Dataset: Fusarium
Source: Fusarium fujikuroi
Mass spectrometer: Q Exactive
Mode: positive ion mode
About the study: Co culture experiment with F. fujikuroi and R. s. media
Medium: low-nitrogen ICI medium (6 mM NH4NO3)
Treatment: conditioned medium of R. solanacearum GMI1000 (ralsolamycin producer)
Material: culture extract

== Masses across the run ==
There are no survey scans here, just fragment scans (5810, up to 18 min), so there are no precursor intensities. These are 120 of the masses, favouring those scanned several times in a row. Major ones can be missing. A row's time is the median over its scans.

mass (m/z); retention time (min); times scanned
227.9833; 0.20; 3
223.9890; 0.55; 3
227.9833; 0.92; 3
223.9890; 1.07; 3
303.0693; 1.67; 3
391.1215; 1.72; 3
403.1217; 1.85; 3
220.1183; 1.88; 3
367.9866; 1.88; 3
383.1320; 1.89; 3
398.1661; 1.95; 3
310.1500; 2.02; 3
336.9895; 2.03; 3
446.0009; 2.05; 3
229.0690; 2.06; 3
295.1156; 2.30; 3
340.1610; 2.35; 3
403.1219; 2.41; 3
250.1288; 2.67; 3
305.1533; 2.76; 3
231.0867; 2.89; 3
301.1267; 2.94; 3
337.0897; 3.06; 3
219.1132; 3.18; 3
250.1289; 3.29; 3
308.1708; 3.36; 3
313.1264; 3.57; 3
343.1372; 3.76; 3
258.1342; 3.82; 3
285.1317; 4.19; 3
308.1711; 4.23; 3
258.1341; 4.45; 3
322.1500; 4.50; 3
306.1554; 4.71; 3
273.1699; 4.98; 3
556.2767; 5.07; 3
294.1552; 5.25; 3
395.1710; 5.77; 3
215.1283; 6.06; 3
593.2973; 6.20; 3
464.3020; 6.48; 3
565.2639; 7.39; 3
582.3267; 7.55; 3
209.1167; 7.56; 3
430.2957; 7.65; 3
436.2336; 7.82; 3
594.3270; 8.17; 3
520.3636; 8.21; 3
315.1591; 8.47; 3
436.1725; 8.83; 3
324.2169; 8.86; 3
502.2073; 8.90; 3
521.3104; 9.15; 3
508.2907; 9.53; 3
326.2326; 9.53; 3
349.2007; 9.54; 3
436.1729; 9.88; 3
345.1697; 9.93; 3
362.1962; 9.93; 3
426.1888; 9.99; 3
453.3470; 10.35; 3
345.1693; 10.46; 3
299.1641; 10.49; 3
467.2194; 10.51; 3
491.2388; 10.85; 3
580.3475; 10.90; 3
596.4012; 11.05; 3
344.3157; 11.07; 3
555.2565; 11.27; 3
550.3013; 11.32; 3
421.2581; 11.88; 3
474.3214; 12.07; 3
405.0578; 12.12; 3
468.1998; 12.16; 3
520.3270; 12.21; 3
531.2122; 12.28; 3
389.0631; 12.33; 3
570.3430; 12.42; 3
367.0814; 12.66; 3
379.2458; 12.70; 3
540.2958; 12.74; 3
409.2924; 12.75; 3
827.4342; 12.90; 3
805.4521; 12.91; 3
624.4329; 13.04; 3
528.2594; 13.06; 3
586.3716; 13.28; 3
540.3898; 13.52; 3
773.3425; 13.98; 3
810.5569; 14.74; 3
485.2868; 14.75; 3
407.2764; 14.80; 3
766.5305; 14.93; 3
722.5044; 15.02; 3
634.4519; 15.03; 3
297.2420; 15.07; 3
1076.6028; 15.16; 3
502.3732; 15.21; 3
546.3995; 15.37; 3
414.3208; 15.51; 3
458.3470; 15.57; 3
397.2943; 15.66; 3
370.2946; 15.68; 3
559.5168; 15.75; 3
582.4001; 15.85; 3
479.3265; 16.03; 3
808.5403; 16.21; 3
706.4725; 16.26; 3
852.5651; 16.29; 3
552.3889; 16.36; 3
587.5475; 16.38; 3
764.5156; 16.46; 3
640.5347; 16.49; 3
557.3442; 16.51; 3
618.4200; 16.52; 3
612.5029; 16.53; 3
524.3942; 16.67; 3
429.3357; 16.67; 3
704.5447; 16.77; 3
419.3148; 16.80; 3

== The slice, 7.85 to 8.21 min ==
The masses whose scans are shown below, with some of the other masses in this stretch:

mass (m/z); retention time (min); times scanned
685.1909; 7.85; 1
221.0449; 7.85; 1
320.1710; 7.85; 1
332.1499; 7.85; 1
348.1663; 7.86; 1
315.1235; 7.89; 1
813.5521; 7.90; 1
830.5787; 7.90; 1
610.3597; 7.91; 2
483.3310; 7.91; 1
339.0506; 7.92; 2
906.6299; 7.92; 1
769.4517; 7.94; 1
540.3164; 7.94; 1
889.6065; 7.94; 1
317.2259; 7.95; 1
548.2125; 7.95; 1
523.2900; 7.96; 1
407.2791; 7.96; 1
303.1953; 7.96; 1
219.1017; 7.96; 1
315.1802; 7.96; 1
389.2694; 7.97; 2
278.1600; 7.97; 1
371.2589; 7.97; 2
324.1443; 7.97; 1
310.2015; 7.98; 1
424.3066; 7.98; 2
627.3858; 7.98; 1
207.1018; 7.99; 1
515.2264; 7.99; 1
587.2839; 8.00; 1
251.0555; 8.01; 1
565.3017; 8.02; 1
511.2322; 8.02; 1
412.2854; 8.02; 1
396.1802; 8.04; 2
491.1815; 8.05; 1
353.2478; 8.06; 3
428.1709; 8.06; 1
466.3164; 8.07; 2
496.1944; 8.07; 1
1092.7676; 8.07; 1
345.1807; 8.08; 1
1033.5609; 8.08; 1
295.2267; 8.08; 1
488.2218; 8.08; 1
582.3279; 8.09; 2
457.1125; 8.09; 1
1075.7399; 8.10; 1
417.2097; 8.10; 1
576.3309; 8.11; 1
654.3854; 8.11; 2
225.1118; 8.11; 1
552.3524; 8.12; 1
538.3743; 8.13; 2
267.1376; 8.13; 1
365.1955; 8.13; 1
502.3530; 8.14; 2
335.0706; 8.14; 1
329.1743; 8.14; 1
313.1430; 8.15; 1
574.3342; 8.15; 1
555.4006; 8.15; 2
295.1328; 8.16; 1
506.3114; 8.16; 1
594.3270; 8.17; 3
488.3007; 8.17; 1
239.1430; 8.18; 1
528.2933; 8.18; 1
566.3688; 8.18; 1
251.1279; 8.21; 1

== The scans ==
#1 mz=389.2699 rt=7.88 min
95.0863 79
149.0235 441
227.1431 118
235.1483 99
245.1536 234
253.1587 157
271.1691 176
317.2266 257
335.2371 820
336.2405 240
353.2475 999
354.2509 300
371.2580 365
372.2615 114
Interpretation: Ion formula C24H37O4+; adduct and structure open. Estimated probability 1.00. Likely class: Steroids and steroid derivatives.
Peak formulas, by exact mass:
371.2580 C24H35O3+ loss of H2O
353.2475 C24H33O2+ loss of 2 H2O
335.2371 C24H31O+ loss of 3 H2O
317.2266 C24H29+
271.1691 C18H23O2+
245.1536 C16H21O2+
227.1431 C16H19O+
149.0235 C8H5O3+
95.0863 C7H11+

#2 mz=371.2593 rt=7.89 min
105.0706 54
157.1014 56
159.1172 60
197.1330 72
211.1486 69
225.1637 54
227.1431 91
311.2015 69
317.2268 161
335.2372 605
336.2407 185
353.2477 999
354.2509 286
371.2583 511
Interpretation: Level 3: related to the [M+H-H2O]+ ion of 12-Ketolithocholic acid, CC(CCC(=O)O)C1CCC2C3CCC4CC(O)CCC4(C)C3CC(=O)C12C, with -H2 (-2.0157 Da). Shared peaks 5, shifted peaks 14. That gives C24H35O3+. The scaffold is a hypothesis.
Peak formulas, by exact mass:
371.2583 C24H35O3+ precursor
353.2477 C24H33O2+ loss of H2O
335.2372 C24H31O+ loss of 2 H2O
317.2268 C24H29+ loss of 3 H2O
227.1431 C16H19O+
225.1637 C17H21+
211.1486 C16H19+
197.1330 C15H17+
159.1172 C12H15+
157.1014 C12H13+
105.0706 C8H9+

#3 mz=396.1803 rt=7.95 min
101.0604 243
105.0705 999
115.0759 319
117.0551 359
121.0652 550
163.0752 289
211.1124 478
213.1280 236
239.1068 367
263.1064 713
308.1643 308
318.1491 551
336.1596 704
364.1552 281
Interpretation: Ion formula C23H26NO5+; adduct and structure open. Estimated probability 1.00.
Peak formulas, by exact mass:
364.1552 C22H22NO4+ loss of CH4O
336.1596 C21H22NO3+ loss of C2H4O2
318.1491 C21H20NO2+ loss of C2H6O3
308.1643 C20H22NO2+ loss of C3H4O3
263.1064 C18H15O2+
239.1068 C16H15O2+
213.1280 C15H17O+
211.1124 C15H15O+
163.0752 C10H11O2+
117.0551 C5H9O3+
115.0759 C6H11O2+
105.0705 C8H9+
101.0604 C5H9O2+

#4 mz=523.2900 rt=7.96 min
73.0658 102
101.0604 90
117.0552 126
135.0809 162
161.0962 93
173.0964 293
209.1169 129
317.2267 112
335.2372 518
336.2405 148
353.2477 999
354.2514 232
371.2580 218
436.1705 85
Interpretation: C28H43O9+; most likely C28H42O9 as [M+H]+. No structure assigned. Estimated probability 0.73. Likely class: Steroids and steroid derivatives.
Peak formulas, by exact mass:
371.2580 C24H35O3+
353.2477 C24H33O2+
209.1169 C12H17O3+
173.0964 C12H13O+
161.0962 C11H13O+
117.0552 C5H9O3+
101.0604 C5H9O2+
73.0658 C4H9O+

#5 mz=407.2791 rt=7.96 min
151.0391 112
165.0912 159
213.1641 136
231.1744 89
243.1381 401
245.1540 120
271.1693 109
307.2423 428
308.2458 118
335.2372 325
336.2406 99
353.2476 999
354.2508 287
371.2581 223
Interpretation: Formula C24H38O5, ion [M+H]+. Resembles 3-alpha-7-beta-12-keto (CC(CCC(=O)O)C1CCC2C3C(O)CC4CC(O)CCC4(C)C3CC(=O)C12C) but not peak for peak; possibly an isomer. Belongs to Steroids and steroid derivatives.
Peak formulas, by exact mass:
371.2581 C24H35O3+ loss of 2 H2O
353.2476 C24H33O2+ loss of 3 H2O
335.2372 C24H31O+
307.2423 C23H31+
245.1540 C16H21O2+
231.1744 C16H23O+
213.1641 C16H21+

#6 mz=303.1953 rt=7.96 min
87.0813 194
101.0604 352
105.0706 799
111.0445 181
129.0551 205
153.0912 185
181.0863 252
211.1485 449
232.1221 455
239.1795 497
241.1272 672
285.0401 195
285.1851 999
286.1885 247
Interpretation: Ion formula C19H27O3+; adduct and structure open. Estimated probability 1.00.
Ranked candidates for C19H26O3 [M+H]+:
formestane, CC12CCC3C(CCC4=C(O)C(=O)CCC43C)C1CCC2=O 0.07
7-Keto-dehydroepiandrosterone, CC12CCC3C(C(=O)C=C4CC(O)CCC43C)C1CCC2=O 0.04
C=C1C(=O)C23CCC4C(C)(CCC(O)C45CO5)C2CCC1C3 0.03
something else 0.86
Peak formulas, by exact mass:
285.1851 C19H25O2+ loss of H2O
239.1795 C18H23+ loss of CH2O2 + H2O
211.1485 C16H19+ loss of C3H8O3
181.0863 C10H13O3+
153.0912 C9H13O2+
129.0551 C6H9O3+
111.0445 C6H7O2+
105.0706 C8H9+
101.0604 C5H9O2+
87.0813 C5H11O+

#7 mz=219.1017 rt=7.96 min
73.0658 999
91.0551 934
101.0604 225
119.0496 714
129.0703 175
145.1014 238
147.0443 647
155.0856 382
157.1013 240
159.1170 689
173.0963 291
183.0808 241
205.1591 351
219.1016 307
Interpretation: Ion formula C13H15O3+; adduct and structure open. Estimated probability 1.00.
Peak formulas, by exact mass:
219.1016 C13H15O3+ precursor
183.0808 C13H11O+ loss of 2 H2O
173.0963 C12H13O+ loss of CH2O2
157.1013 C12H13+ loss of CH2O3
155.0856 C12H11+ loss of CH2O2 + H2O
147.0443 C9H7O2+ loss of C4H8O
145.1014 C11H13+ loss of C2H2O3
129.0703 C10H9+ loss of C3H6O3
119.0496 C8H7O+
101.0604 C5H9O2+
91.0551 C7H7+
73.0658 C4H9O+

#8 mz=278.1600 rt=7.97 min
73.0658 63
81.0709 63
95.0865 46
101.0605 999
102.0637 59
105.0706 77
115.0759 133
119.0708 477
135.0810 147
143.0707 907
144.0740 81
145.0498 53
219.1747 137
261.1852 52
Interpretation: C12H24NO6+; most likely C12H20O6 as [M+NH4]+. No structure assigned. Estimated probability 0.97.
Peak formulas, by exact mass:
145.0498 C6H9O4+
143.0707 C7H11O3+
119.0708 C5H11O3+
115.0759 C6H11O2+
105.0706 C8H9+
101.0605 C5H9O2+
95.0865 C7H11+
81.0709 C6H9+
73.0658 C4H9O+

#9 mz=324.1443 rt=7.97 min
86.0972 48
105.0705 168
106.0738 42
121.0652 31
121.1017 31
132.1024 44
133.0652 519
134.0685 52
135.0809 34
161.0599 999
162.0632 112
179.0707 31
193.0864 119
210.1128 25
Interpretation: Ion formula C16H22NO6+; adduct and structure open. Estimated probability 0.99.
Peak formulas, by exact mass:
193.0864 C11H13O3+
161.0599 C10H9O2+
133.0652 C9H9O+
132.1024 C6H14NO2+
105.0705 C8H9+
86.0972 C5H12N+

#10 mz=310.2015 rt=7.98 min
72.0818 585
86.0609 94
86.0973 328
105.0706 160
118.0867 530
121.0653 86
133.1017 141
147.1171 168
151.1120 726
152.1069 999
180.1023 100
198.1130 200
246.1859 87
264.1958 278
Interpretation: C17H28NO4+; most likely C17H27NO4 as [M+H]+. No structure assigned. Estimated probability 0.98.
Peak formulas, by exact mass:
264.1958 C16H26NO2+ loss of CH2O2
246.1859 C16H24NO+ loss of CH2O2 + H2O
198.1130 C10H16NO3+
180.1023 C10H14NO2+
152.1069 C9H14NO+
151.1120 C10H15O+
147.1171 C11H15+
133.1017 C10H13+
118.0867 C5H12NO2+
105.0706 C8H9+
86.0973 C5H12N+
86.0609 C4H8NO+
72.0818 C4H10N+

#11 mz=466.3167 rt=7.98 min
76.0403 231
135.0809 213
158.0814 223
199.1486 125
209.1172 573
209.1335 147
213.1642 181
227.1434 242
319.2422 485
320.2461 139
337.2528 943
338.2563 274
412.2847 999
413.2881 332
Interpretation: Tentative: glycocholic acid (C26H43NO6, [M+H]+), CC(CCC(=O)NCC(=O)O)C1CCC2C3C(O)CC4CC(O)CCC4(C)C3CC(O)C12C, or a close isomer. Belongs to Steroids and steroid derivatives.
Peak formulas, by exact mass:
412.2847 C26H38NO3+ loss of 3 H2O
337.2528 C24H33O+
319.2422 C24H31+
227.1434 C16H19O+
213.1642 C16H21+
209.1335 C16H17+
199.1486 C15H19+
158.0814 C7H12NO3+
76.0403 C2H6NO2+

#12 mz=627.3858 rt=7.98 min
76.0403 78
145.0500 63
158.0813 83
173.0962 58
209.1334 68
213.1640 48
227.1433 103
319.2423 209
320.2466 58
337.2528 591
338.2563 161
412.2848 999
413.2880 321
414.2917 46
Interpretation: Ion formula probably C32H55N2O10+. Estimated probability 0.65.
Peak formulas, by exact mass:
412.2848 C23H40O6+•
337.2528 C24H33O+
319.2423 C24H31+
227.1433 C16H19O+
213.1640 C16H21+
209.1334 C16H17+
173.0962 C12H13O+
158.0813 C7H12NO3+
145.0500 C6H9O4+
76.0403 C2H6NO2+

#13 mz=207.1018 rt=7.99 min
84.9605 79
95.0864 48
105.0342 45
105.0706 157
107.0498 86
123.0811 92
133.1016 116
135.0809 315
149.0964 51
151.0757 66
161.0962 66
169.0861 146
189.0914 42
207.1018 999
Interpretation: Precursor ion composition C12H15O3+; no structure assigned.
Peak formulas, by exact mass:
207.1018 C12H15O3+ precursor
189.0914 C12H13O2+ loss of H2O
169.0861 C9H13O3+ loss of C3H2
161.0962 C11H13O+ loss of CH2O2
151.0757 C9H11O2+ loss of C3H4O
149.0964 C10H13O+ loss of C2H2O2
133.1016 C10H13+ loss of C2H2O3
123.0811 C8H11O+ loss of C4H4O2
107.0498 C7H7O+
105.0706 C8H9+
105.0342 C7H5O+
95.0864 C7H11+

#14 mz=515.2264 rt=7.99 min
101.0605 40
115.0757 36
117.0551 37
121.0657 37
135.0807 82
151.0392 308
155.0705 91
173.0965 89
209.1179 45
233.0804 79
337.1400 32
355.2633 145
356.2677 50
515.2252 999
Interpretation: Low-mass fragments fit 117.0551 C5H9O3+, 115.0757 C6H11O2+, 101.0605 C5H9O2+. No formula scored well. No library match.

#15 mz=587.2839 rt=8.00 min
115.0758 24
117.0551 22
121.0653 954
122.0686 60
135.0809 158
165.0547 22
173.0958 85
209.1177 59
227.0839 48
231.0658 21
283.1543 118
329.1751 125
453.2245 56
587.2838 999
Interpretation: C30H44NaO10+; most likely C30H44O10 as [M+Na]+. No structure assigned. Estimated probability 0.87. Likely class: Benzene and substituted derivatives. Another ion of the same compound would help confirm this.
Peak formulas, by exact mass:
587.2838 C30H44NaO10+ precursor
453.2245 C25H34NaO6+
283.1543 C15H23O5+
209.1177 C12H17O3+
173.0958 C12H13O+

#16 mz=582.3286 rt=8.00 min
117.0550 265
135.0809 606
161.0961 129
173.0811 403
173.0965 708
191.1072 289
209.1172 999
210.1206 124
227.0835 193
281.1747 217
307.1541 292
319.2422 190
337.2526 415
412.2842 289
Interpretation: Ion formula C30H48NO10+; adduct and structure open. Estimated probability 0.96. Likely class: Benzene and substituted derivatives.
Peak formulas, by exact mass:
412.2842 C26H38NO3+
337.2526 C24H33O+
319.2422 C24H31+
307.1541 C17H23O5+
281.1747 C16H25O4+
209.1172 C12H17O3+
191.1072 C12H15O2+
173.0965 C12H13O+
173.0811 C8H13O4+
161.0961 C11H13O+
117.0550 C5H9O3+

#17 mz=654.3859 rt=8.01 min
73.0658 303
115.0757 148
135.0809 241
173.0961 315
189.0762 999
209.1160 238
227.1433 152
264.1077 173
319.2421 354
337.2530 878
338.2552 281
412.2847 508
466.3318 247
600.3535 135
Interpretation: C34H56NO11+; most likely C34H55NO11 as [M+H]+. No structure assigned. Estimated probability 0.92. Likely class: Steroids and steroid derivatives.
Peak formulas, by exact mass:
600.3535 C34H50NO8+ loss of 3 H2O
466.3318 C27H46O6+•
412.2847 C26H38NO3+
337.2530 C24H33O+
319.2421 C24H31+
264.1077 C10H18NO7+
227.1433 C16H19O+
189.0762 C8H13O5+
173.0961 C12H13O+
115.0757 C6H11O2+
73.0658 C4H9O+

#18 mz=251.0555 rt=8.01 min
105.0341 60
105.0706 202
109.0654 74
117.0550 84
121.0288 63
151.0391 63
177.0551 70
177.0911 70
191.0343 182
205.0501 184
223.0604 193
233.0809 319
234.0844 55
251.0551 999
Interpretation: C12H11O6+; most likely C12H10O6 as [M+H]+. No structure assigned. Estimated probability 0.77.
Peak formulas, by exact mass:
251.0551 C12H11O6+ precursor
223.0604 C11H11O5+ loss of CO
205.0501 C11H9O4+ loss of CH2O2
191.0343 C10H7O4+ loss of C2H4O2
177.0551 C10H9O3+ loss of C2H2O3
151.0391 C8H7O3+
121.0288 C7H5O2+
105.0706 C8H9+
105.0341 C7H5O+

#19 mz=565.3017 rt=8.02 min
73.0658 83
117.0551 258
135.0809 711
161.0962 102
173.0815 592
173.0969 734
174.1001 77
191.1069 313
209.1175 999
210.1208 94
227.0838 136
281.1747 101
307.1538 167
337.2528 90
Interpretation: Elutes with scan 15, and the two masses fit one molecule, C30H44O10, as [M+Na]+ there and [M+H]+ here. So this ion is probably C30H45O10+.
Peak formulas, by exact mass:
337.2528 C24H33O+
307.1538 C17H23O5+
281.1747 C16H25O4+
209.1175 C12H17O3+
191.1069 C12H15O2+
173.0969 C12H13O+
173.0815 C8H13O4+
161.0962 C11H13O+
117.0551 C5H9O3+
73.0658 C4H9O+

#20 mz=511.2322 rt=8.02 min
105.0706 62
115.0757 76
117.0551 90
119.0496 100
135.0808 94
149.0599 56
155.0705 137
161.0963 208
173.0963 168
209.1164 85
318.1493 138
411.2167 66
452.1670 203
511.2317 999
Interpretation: Low-mass fragments fit 117.0551 C5H9O3+, 105.0706 C8H9+. No formula scored well. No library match.

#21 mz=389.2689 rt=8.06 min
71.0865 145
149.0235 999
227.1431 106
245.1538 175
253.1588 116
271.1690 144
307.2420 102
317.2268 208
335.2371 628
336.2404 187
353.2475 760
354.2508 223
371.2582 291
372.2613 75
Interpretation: Elutes with scan 5, and the two masses fit one molecule, C24H38O5, as [M+H]+ there and [M+H-H2O]+ here. So this ion is probably C24H37O4+.
Peak formulas, by exact mass:
371.2582 C24H35O3+ loss of H2O
353.2475 C24H33O2+ loss of 2 H2O
335.2371 C24H31O+ loss of 3 H2O
317.2268 C24H29+
307.2420 C23H31+
271.1690 C18H23O2+
245.1538 C16H21O2+
227.1431 C16H19O+
149.0235 C8H5O3+
71.0865 C5H11+

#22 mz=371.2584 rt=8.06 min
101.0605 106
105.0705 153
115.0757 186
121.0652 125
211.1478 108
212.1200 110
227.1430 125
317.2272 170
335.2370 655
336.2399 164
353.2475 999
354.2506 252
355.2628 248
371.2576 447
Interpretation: Appears at about the same time as scan 5, and the two masses fit one molecule, C24H38O5, as [M+H]+ there and [M+H-2H2O]+ here. The ion is then C24H35O3+.
Peak formulas, by exact mass:
371.2576 C24H35O3+ precursor
353.2475 C24H33O2+ loss of H2O
335.2370 C24H31O+ loss of 2 H2O
317.2272 C24H29+ loss of 3 H2O
227.1430 C16H19O+
212.1200 C15H16O+•
211.1478 C16H19+
115.0757 C6H11O2+
105.0705 C8H9+
101.0605 C5H9O2+

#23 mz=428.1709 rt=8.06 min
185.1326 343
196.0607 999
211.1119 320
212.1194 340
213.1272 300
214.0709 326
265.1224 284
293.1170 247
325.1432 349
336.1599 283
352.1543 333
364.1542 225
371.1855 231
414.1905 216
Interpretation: Likely calcium adduct ion: CaC17H30N3O7+. Estimated probability 0.65.

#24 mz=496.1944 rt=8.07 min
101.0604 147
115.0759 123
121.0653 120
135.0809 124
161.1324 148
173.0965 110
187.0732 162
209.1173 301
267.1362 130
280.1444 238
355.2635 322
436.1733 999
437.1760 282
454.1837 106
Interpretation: C25H31NNaO8+; most likely C25H31NO8 as [M+Na]+. No structure assigned. A better scan would help confirm this. Estimated probability 0.88.
Peak formulas, by exact mass:
454.1837 C23H29NNaO7+ loss of C2H2O
436.1733 C23H27NNaO6+ loss of C2H4O2
280.1444 C17H21NaO2+•
267.1362 C16H20NaO2+
209.1173 C12H17O3+
187.0732 C10H12NaO2+
173.0965 C12H13O+
161.1324 C12H17+
115.0759 C6H11O2+
101.0604 C5H9O2+

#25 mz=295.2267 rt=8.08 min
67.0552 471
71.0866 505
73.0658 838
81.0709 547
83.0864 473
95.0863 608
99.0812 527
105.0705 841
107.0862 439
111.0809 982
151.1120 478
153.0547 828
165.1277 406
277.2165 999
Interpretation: C18H31O3+; most likely C18H30O3 as [M+H]+. No structure assigned. Estimated probability 0.85.
Peak formulas, by exact mass:
277.2165 C18H29O2+ loss of H2O
165.1277 C11H17O+
153.0547 C8H9O3+
151.1120 C10H15O+
111.0809 C7H11O+
107.0862 C8H11+
105.0705 C8H9+
99.0812 C6H11O+
95.0863 C7H11+
83.0864 C6H11+
81.0709 C6H9+
73.0658 C4H9O+
71.0866 C5H11+
67.0552 C5H7+

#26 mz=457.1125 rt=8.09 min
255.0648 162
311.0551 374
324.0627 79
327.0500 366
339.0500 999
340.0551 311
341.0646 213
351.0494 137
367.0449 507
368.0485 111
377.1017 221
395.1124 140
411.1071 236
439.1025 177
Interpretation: Ion formula C23H21O10+; adduct and structure open. Estimated probability 0.99.
Peak formulas, by exact mass:
439.1025 C23H19O9+ loss of H2O
411.1071 C22H19O8+ loss of CH2O2
395.1124 C22H19O7+ loss of CH2O3
377.1017 C22H17O6+ loss of CH4O4
367.0449 C19H11O8+ loss of C4H10O2
351.0494 C19H11O7+
339.0500 C18H11O7+
327.0500 C17H11O7+
311.0551 C17H11O6+
255.0648 C15H11O4+

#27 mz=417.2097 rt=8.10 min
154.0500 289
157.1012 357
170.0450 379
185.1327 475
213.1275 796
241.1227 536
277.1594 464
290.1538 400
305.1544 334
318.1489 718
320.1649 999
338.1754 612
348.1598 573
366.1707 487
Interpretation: Ion formula probably C23H30NO6+. The selected precursor is its M+1 isotope peak. Estimated probability 0.72.

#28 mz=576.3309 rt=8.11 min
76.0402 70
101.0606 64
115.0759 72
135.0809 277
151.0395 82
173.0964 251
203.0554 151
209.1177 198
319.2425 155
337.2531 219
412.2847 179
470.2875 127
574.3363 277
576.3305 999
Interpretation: Low-mass fragments fit 115.0759 C6H11O2+, 101.0606 C5H9O2+, 76.0402 C2H6NO2+. No formula scored well. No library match.

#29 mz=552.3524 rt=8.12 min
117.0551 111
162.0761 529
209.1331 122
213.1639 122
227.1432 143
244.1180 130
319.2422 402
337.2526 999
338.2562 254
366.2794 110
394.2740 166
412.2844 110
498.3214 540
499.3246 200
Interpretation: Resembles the [M+H]+ spectrum of Val-CA (CC(C)C(NC(=O)CCC(C)C1CCC2C3C(O)CC4CC(O)CCC4(C)C3CC(O)C12C)C(=O)O, m/z 508.3633); the precursor differs by +CO2. (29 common, 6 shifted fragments) Ion C30H50NO8+, neutral C30H49NO8. Probably a carboxyl group added; the site is not known. The link is tentative.
Peak formulas, by exact mass:
498.3214 C30H44NO5+ loss of 3 H2O
244.1180 C11H18NO5+
227.1432 C16H19O+
213.1639 C16H21+
209.1331 C16H17+
162.0761 C6H12NO4+

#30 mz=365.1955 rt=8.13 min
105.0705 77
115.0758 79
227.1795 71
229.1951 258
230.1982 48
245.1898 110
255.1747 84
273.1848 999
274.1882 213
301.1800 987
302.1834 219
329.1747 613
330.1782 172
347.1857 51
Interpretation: Ion formula probably C20H29O6+. Estimated probability 0.71.
Ranked candidates for C20H28O6 [M+H]+:
Gibberellin A100, C=C1C(O)C23CC1(O)CCC2C1(C)CCCC(C)(C(=O)O)C1C3C(=O)O 0.07
C=C1CCC2C(C)(C(=O)O)CCCC2(C)C1CCC(=CC(=O)O)C(=O)O 0.03
something else 0.90
Peak formulas, by exact mass:
347.1857 C20H27O5+ loss of H2O
329.1747 C20H25O4+ loss of 2 H2O
301.1800 C19H25O3+ loss of CH2O2 + H2O
273.1848 C18H25O2+ loss of C2H4O4
255.1747 C18H23O+
245.1898 C17H25O+
229.1951 C17H25+
227.1795 C17H23+
115.0758 C6H11O2+
105.0705 C8H9+

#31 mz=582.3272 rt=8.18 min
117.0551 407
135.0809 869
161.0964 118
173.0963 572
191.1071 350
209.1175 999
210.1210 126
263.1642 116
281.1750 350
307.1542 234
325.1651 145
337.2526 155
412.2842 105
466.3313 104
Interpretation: C30H48NO10+; most likely C30H44O10 as [M+NH4]+. No structure assigned. Estimated probability 0.95. Likely class: Benzene and substituted derivatives.
Peak formulas, by exact mass:
466.3313 C27H46O6+•
412.2842 C26H38NO3+
337.2526 C24H33O+
325.1651 C17H25O6+
307.1542 C17H23O5+
281.1750 C16H25O4+
263.1642 C16H23O3+
209.1175 C12H17O3+
191.1071 C12H15O2+
173.0963 C12H13O+
161.0964 C11H13O+
117.0551 C5H9O3+

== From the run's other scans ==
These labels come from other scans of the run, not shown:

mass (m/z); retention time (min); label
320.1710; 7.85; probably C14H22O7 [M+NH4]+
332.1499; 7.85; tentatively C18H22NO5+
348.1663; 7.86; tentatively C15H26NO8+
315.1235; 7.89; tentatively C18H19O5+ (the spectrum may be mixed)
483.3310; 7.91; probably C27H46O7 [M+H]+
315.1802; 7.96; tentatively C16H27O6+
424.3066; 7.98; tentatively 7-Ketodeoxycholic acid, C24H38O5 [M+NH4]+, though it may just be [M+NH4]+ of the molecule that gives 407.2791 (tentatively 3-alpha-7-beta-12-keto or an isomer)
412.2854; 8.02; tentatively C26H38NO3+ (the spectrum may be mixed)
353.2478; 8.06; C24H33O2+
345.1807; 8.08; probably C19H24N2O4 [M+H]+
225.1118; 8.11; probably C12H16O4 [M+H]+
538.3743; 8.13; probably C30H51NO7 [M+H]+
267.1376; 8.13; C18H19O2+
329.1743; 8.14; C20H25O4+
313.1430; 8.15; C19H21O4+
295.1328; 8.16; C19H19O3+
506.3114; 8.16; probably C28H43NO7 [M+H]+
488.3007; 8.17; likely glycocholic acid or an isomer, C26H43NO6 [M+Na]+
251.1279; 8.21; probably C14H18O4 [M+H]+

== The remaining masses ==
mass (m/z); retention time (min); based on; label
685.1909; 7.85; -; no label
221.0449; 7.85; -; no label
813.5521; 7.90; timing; probably [2M+H]+ of the molecule that gives 407.2791 (tentatively 3-alpha-7-beta-12-keto or an isomer)
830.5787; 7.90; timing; probably [2M+NH4]+ of the molecule that gives 407.2791 (tentatively 3-alpha-7-beta-12-keto or an isomer)
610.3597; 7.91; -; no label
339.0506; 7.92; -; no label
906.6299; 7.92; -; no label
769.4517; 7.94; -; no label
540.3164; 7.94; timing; probably [M+NH4]+ of the molecule that gives 523.2900 (C28H42O9)
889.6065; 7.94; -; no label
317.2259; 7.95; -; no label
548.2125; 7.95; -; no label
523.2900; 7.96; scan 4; probably C28H42O9 [M+H]+
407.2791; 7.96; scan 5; tentatively 3-alpha-7-beta-12-keto or an isomer, C24H38O5 [M+H]+
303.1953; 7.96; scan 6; C19H27O3+
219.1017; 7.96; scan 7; C13H15O3+
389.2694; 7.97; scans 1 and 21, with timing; probably [M+H-H2O]+ of the molecule that gives 407.2791 (tentatively 3-alpha-7-beta-12-keto or an isomer)
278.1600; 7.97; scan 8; probably C12H20O6 [M+NH4]+
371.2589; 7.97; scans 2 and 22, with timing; probably [M+H-2H2O]+ of the molecule that gives 407.2791 (tentatively 3-alpha-7-beta-12-keto or an isomer)
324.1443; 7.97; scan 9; C16H22NO6+
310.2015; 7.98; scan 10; probably C17H27NO4 [M+H]+
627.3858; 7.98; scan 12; tentatively C32H55N2O10+
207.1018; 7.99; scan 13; C12H15O3+
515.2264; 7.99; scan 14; no label
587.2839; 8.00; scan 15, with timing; probably [M+Na]+ of the molecule that gives 565.3017 (C30H44O10)
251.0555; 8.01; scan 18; probably C12H10O6 [M+H]+
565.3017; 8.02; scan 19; probably C30H44O10 [M+H]+
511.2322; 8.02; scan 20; no label
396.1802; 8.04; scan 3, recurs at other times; C23H26NO5+ (perhaps background, or a peak's tail)
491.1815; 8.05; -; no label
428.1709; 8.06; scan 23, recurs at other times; probably a calcium adduct ion (perhaps background, or a peak's tail)
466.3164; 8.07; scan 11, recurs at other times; tentatively glycocholic acid or an isomer, C26H43NO6 [M+H]+ (perhaps background, or a peak's tail)
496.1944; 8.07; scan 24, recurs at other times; probably C25H31NO8 [M+Na]+ (perhaps background, or a peak's tail)
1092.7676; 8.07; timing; probably [2M+NH4]+ of the molecule that gives 538.3743 (C30H51NO7)
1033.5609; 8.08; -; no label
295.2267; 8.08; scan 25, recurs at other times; probably C18H30O3 [M+H]+ (perhaps background, or a peak's tail)
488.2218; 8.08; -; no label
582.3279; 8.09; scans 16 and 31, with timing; probably [M+NH4]+ of the molecule that gives 565.3017 (C30H44O10)
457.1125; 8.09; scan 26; C23H21O10+
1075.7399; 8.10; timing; probably [2M+H]+ of the molecule that gives 538.3743 (C30H51NO7)
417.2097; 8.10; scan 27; perhaps an isotope peak of C23H30NO6+
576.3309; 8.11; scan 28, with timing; probably [M+K]+ of the molecule that gives 538.3743 (C30H51NO7)
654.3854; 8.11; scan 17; probably C34H55NO11 [M+H]+
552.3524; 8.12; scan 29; probably C30H49NO8 [M+H]+
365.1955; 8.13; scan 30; tentatively C20H29O6+
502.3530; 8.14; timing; probably [M+H-2H2O]+ of the molecule that gives 538.3743 (C30H51NO7)
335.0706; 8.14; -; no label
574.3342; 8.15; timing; probably [M+Na]+ of the molecule that gives 552.3524 (C30H49NO8)
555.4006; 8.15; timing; probably [M+NH4]+ of the molecule that gives 538.3743 (C30H51NO7)
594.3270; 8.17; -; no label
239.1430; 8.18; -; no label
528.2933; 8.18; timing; probably [M+Na]+ of the molecule that gives 506.3114 (C28H43NO7)
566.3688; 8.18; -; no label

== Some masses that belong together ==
- At 7.96 min, 2 masses probably come from one molecule, C28H42O9: 523.2900 [M+H]+ and 540.3164 [M+NH4]+.
- At 7.96 min, 5 masses probably come from one molecule, tentatively 3-alpha-7-beta-12-keto or an isomer (C24H38O5): 407.2791 [M+H]+, 389.2694 [M+H-H2O]+, 371.2589 [M+H-2H2O]+, 813.5521 [2M+H]+ and 830.5787 [2M+NH4]+.
- At 8.02 min, 3 masses probably come from one molecule, C30H44O10: 565.3017 [M+H]+, 587.2839 [M+Na]+ and 582.3279 [M+NH4]+.
- At 8.12 min, 2 masses probably come from one molecule, C30H49NO8: 552.3524 [M+H]+ and 574.3342 [M+Na]+.
- At 8.13 min, 6 masses probably come from one molecule, C30H51NO7: 538.3743 [M+H]+, 555.4006 [M+NH4]+, 576.3309 [M+K]+, 502.3530 [M+H-2H2O]+, 1075.7399 [2M+H]+ and 1092.7676 [2M+NH4]+.
- At 8.16 min, 2 masses probably come from one molecule, C28H43NO7: 506.3114 [M+H]+ and 528.2933 [M+Na]+.